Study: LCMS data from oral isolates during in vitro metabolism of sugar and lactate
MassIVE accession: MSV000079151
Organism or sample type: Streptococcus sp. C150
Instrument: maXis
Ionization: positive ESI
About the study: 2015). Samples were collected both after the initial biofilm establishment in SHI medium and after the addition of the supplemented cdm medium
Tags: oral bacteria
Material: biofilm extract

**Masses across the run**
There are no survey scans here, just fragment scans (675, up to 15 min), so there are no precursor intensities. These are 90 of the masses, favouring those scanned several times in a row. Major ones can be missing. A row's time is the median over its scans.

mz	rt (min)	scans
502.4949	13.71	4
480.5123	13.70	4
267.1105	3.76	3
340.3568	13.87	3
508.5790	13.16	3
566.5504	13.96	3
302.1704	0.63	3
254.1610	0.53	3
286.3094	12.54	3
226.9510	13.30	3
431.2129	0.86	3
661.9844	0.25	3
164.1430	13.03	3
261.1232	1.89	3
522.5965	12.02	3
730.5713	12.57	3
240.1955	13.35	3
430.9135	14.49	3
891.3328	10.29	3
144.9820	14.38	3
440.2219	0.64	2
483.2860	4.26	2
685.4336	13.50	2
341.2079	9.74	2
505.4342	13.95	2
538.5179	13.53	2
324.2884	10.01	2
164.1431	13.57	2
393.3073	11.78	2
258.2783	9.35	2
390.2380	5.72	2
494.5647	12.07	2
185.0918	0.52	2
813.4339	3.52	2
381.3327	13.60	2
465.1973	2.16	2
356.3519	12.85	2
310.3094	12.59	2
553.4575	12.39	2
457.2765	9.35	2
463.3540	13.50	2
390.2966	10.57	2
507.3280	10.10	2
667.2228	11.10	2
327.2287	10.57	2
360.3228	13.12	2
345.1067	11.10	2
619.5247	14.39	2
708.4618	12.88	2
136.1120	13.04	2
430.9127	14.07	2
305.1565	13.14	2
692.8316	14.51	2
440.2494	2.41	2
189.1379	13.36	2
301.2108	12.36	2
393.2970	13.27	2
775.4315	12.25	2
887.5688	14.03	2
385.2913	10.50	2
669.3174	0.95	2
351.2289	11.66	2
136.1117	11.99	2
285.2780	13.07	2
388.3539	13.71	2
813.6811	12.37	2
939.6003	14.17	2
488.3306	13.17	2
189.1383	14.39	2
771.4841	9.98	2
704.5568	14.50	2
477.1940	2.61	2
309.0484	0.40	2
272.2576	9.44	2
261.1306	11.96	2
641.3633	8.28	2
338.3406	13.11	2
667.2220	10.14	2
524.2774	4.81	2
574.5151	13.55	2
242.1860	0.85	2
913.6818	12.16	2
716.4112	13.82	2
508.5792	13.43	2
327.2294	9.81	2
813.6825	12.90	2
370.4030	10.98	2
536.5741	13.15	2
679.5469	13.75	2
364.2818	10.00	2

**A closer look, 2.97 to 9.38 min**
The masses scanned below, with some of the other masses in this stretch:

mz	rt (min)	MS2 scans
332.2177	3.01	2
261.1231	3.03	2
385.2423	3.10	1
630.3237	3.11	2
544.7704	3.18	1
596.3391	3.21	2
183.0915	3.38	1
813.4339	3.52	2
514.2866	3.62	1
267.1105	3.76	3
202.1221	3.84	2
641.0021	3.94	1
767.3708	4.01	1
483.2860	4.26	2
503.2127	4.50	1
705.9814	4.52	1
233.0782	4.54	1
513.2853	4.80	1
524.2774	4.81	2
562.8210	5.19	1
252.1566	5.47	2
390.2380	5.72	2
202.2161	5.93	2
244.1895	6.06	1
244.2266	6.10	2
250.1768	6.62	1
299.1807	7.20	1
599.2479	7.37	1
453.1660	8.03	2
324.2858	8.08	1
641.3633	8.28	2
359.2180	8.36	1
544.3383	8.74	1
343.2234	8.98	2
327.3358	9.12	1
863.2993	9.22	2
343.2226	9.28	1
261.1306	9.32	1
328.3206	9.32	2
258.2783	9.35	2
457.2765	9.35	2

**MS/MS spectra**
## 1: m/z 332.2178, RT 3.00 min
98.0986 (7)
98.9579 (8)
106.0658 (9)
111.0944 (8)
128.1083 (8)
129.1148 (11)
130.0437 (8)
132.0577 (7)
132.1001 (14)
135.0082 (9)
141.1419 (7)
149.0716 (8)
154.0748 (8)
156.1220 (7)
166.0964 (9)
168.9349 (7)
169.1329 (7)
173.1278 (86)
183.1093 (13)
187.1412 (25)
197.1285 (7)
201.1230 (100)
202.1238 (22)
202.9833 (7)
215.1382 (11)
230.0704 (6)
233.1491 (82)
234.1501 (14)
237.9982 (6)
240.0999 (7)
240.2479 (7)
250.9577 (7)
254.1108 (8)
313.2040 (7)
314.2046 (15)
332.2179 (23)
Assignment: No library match. Ranked ion formulas (unconfirmed): C15H30N3O5+, score 0.71. The first would be C15H29N3O5 as [M+H]+. Assuming C15H30N3O5+: fragments: 314.2046 C15H28N3O4+, 233.1491 C10H21N2O4+, 201.1230 C9H17N2O3+, 173.1278 C8H17N2O2+. Precursor loses H2O to 314.2046.

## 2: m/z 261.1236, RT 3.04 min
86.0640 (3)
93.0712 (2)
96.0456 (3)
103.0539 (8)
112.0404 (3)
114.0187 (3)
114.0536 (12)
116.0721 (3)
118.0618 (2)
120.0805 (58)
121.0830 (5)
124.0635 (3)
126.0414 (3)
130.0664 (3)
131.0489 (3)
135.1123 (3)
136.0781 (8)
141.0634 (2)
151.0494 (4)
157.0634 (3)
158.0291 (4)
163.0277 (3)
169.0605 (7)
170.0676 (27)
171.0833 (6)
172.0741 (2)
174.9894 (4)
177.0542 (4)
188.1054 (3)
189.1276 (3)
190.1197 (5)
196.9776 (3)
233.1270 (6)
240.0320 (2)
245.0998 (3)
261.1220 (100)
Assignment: Peaks explained: 169.0605 C7H9N2O3+, 120.0805 C8H10N+, 114.0536 C5H8NO2+, 103.0539 C8H7+. Tentatively cyclo(Phe-4-Hyp), O=C1C(Cc2ccccc2)N=C(O)C2CC(O)CN12 (C14H16N2O3, [M+H]+). (p = 0.52). Class: Carboxylic acids and derivatives.
Candidates for C14H16N2O3 [M+H]+, with the chance of each: cyclo(Phe-4-Hyp), O=C1C(Cc2ccccc2)N=C(O)C2CC(O)CN12 52% | cyclo(-L-Phe-D-6-Hyp), O=C1C(Cc2ccccc2)N=C(O)C2(O)CCCN12 31% | something else 17%

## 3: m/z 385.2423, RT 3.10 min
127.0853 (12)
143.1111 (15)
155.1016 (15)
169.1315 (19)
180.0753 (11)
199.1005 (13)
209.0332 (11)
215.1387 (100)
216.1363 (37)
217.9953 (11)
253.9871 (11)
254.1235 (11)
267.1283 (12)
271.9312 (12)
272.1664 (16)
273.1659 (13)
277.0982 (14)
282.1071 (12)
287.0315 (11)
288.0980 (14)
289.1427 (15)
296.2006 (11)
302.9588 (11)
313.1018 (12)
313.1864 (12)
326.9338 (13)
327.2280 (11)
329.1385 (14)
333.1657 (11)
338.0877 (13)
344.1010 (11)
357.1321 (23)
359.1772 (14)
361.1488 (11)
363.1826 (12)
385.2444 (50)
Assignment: Best ion formula, uncertain: C18H33N4O5+. A better scan would help confirm this. (p = 0.75)

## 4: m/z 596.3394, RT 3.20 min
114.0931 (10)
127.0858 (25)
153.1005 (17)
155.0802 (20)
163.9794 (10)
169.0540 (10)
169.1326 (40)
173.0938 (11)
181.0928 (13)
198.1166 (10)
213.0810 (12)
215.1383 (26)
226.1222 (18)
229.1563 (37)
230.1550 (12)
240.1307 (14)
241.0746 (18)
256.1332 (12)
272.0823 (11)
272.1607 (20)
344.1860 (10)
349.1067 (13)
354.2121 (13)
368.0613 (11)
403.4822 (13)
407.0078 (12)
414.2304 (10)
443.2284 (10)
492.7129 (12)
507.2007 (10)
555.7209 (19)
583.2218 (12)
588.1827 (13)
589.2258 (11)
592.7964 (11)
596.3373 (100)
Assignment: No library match. Ranked ion formulas (unconfirmed): C30H50N3O7S+, score 0.11.

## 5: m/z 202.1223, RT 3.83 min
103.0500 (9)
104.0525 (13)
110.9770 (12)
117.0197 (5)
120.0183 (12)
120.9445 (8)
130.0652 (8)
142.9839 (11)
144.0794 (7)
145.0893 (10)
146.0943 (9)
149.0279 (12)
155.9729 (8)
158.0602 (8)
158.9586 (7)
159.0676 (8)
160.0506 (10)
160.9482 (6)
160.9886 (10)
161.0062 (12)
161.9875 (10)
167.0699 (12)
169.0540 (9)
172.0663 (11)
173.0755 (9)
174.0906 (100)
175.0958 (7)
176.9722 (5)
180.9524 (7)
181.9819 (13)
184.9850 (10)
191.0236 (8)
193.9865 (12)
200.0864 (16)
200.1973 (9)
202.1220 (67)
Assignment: Ion formula C13H16NO+; adduct and structure open. A better scan would help confirm this.

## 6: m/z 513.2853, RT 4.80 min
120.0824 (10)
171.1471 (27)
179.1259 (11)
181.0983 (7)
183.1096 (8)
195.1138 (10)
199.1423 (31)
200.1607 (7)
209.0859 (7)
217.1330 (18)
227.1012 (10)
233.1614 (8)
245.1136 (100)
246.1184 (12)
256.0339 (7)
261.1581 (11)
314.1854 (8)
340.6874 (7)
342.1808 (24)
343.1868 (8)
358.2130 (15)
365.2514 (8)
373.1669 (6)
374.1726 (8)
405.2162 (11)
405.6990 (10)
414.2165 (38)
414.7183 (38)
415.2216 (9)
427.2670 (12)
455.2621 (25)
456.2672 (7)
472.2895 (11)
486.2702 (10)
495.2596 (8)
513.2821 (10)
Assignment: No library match. Formula: undetermined. Precursor loses HCN to 486.2702.

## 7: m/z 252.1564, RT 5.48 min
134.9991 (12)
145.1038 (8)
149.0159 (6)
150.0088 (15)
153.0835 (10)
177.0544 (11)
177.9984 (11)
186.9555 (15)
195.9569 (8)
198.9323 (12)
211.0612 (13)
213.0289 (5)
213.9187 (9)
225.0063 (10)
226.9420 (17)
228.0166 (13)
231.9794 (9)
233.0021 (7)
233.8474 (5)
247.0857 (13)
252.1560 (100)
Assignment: Ion formula C12H23NNaO3+; adduct and structure open. This ion alone may not settle the call. Much of the strong signal is not assigned to this ion.

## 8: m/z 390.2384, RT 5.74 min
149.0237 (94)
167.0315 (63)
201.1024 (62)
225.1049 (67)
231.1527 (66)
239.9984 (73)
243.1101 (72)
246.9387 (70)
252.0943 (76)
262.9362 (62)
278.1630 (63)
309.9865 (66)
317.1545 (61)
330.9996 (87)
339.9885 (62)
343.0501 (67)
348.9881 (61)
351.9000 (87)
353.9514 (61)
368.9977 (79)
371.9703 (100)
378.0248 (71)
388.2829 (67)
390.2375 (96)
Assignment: Best ion formula, uncertain: C21H32N3O4+. A better scan would help confirm this. Much of the strong signal is not assigned to this ion.

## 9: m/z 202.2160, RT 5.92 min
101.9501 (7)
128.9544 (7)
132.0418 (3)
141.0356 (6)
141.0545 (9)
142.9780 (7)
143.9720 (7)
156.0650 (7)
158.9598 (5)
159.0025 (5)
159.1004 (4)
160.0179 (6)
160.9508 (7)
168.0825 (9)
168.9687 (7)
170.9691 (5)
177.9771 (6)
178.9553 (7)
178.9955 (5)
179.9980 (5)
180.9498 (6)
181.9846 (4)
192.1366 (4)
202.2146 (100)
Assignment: Best ion formula, uncertain: C12H28NO+. A better scan would help confirm this.

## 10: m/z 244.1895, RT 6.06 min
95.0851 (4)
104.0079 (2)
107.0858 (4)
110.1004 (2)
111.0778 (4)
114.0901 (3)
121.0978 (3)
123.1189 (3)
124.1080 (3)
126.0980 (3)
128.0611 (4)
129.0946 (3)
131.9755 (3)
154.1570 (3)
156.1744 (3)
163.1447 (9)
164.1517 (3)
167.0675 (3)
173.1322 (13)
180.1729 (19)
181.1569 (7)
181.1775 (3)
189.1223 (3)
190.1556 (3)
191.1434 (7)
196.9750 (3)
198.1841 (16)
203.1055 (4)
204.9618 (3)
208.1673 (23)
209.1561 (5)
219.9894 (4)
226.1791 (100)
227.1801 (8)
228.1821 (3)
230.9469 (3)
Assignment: Fragment formulas: 226.1791 C13H24NO2+, 198.1841 C12H24NO+, 180.1729 C12H22N+. Tentative: N-Undecanoylglycine (C13H25NO3, [M+H]+), CCCCCCCCCCC(=O)NCC(=O)O, or a close isomer. The spectrum does not place double bonds or branches. (Organic acids and derivatives > Carboxylic acids and derivatives)

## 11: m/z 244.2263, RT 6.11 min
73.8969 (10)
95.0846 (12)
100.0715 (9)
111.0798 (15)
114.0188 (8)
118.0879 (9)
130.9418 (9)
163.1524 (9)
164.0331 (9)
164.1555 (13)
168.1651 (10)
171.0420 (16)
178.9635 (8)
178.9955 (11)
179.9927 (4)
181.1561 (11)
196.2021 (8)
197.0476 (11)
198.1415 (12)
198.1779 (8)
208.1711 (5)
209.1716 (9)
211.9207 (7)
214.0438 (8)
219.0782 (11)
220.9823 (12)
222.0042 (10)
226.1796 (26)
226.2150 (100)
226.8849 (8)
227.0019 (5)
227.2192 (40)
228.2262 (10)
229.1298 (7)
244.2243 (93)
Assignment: Peaks explained: 226.2150 C14H28NO+, 111.0798 C7H11O+, 95.0846 C7H11+. Best ion formula, uncertain: C14H30NO2+.

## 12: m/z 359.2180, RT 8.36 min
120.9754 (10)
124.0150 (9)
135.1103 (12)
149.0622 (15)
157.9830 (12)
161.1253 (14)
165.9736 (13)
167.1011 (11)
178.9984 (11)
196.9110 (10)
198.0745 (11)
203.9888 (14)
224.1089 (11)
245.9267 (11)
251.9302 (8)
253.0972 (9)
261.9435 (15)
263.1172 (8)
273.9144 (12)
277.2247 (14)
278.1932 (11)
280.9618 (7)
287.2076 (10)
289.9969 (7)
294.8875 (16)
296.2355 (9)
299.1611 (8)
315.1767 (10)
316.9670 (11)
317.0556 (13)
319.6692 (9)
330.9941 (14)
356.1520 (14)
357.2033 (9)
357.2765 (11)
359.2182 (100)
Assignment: Best ion formula, uncertain: C20H32NaO4+. A better scan would help confirm this. Much of the strong signal is not assigned to this ion.

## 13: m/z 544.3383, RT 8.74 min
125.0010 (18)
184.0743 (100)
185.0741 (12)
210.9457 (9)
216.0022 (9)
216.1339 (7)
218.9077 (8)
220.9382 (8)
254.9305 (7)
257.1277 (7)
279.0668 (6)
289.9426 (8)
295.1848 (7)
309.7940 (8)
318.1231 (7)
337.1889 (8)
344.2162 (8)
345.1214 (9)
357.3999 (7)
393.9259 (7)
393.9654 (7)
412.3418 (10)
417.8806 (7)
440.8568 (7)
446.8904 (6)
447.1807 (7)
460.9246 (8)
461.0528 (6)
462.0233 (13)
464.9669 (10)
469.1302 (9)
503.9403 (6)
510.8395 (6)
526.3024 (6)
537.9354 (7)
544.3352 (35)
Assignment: Peaks explained: 412.3418 C24H46NO4+, 344.2162 C14H35NO6P+, 337.1889 C19H30O3P+, 257.1277 C13H22O3P+, 125.0010 C2H6O4P+. Tentatively the lipid LPC 20:4 (C28H50NO7P, [M+H]+). (p = 0.50)

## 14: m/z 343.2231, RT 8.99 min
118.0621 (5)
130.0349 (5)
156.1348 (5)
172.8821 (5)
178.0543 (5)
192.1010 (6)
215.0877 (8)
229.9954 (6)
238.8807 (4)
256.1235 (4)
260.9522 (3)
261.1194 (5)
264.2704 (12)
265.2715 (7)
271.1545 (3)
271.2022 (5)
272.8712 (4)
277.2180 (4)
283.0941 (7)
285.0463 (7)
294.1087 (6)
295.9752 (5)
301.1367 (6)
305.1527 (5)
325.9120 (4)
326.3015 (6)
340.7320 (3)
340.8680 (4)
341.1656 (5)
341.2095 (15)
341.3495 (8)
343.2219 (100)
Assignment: Best ion formula, uncertain: C20H32NaO3+. This ion alone may not settle the call.

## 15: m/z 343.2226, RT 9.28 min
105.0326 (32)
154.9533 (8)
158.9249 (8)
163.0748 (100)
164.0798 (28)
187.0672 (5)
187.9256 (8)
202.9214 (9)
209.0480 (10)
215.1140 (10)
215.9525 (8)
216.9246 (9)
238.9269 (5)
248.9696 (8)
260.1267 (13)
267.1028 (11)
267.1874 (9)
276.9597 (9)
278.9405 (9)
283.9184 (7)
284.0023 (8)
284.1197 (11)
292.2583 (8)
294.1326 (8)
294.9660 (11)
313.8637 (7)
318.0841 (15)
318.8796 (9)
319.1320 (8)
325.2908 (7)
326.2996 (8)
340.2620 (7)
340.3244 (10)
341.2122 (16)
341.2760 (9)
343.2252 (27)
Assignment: Best ion formula, uncertain: C20H32NaO3+. A better scan would help confirm this.

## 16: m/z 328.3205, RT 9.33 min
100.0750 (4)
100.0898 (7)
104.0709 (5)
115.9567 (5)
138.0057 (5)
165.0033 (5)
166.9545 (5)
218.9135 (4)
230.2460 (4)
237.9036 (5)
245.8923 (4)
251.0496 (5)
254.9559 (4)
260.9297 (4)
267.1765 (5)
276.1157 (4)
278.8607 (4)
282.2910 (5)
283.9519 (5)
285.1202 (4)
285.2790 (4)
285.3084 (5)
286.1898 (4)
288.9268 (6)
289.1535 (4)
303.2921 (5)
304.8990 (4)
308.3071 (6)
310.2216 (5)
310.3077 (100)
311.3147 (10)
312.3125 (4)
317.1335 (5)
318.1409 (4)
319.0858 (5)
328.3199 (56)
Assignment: Assigned product ions: 310.3077 C20H40NO+, 285.2790 C18H37O2+, 230.2460 C14H32NO+, 104.0709 C4H10NO2+. Best ion formula, uncertain: C20H42NO2+. (p = 0.81)

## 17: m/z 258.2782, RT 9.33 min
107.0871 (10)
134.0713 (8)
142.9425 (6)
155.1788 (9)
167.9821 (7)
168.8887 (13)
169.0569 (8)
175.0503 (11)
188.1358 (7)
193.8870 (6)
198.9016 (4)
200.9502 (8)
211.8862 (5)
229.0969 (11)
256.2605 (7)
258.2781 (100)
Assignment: Best ion formula, uncertain: C16H36NO+. A better scan would help confirm this.

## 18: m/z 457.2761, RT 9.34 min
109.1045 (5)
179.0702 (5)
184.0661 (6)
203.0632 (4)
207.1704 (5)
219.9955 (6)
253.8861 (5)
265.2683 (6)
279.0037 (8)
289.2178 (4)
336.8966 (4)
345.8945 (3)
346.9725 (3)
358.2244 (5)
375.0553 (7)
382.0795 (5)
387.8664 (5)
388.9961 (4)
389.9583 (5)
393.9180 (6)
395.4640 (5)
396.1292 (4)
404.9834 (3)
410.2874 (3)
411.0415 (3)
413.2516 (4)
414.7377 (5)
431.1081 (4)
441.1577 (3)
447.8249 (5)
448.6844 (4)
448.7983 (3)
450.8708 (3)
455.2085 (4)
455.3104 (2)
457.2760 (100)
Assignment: Best ion formula, uncertain: C22H42NaO8+. This ion alone may not settle the call.

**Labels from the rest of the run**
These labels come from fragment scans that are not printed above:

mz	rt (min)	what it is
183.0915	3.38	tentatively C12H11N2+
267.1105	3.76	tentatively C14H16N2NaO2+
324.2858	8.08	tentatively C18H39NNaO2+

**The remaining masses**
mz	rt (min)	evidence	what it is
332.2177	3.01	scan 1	not assigned
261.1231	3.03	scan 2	tentatively cyclo(Phe-4-Hyp), C14H16N2O3 [M+H]+
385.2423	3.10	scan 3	tentatively C18H33N4O5+
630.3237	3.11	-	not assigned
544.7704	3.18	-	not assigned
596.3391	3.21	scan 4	not assigned
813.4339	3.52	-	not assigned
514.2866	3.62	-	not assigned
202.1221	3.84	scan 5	probably C13H16NO+
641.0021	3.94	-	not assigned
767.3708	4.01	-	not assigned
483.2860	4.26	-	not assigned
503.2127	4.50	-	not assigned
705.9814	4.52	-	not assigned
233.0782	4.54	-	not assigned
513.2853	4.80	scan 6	not assigned
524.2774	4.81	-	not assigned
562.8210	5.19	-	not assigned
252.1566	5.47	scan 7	probably C12H23NNaO3+ (the spectrum may be mixed)
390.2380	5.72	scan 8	tentatively C21H32N3O4+ (the spectrum may be mixed)
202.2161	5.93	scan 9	tentatively C12H28NO+
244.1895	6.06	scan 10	tentatively N-Undecanoylglycine or an isomer, C13H25NO3 [M+H]+
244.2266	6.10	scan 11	tentatively C14H30NO2+
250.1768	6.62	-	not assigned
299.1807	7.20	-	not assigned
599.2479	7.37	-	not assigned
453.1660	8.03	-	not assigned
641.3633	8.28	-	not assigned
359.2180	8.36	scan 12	tentatively C20H32NaO4+ (the spectrum may be mixed)
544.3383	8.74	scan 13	tentatively LPC 20:4, C28H50NO7P [M+H]+
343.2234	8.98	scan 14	tentatively C20H32NaO3+
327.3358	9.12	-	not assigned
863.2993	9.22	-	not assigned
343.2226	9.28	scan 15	tentatively C20H32NaO3+
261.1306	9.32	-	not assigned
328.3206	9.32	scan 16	tentatively C20H42NO2+
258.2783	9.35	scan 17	tentatively C16H36NO+
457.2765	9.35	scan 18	tentatively C22H42NaO8+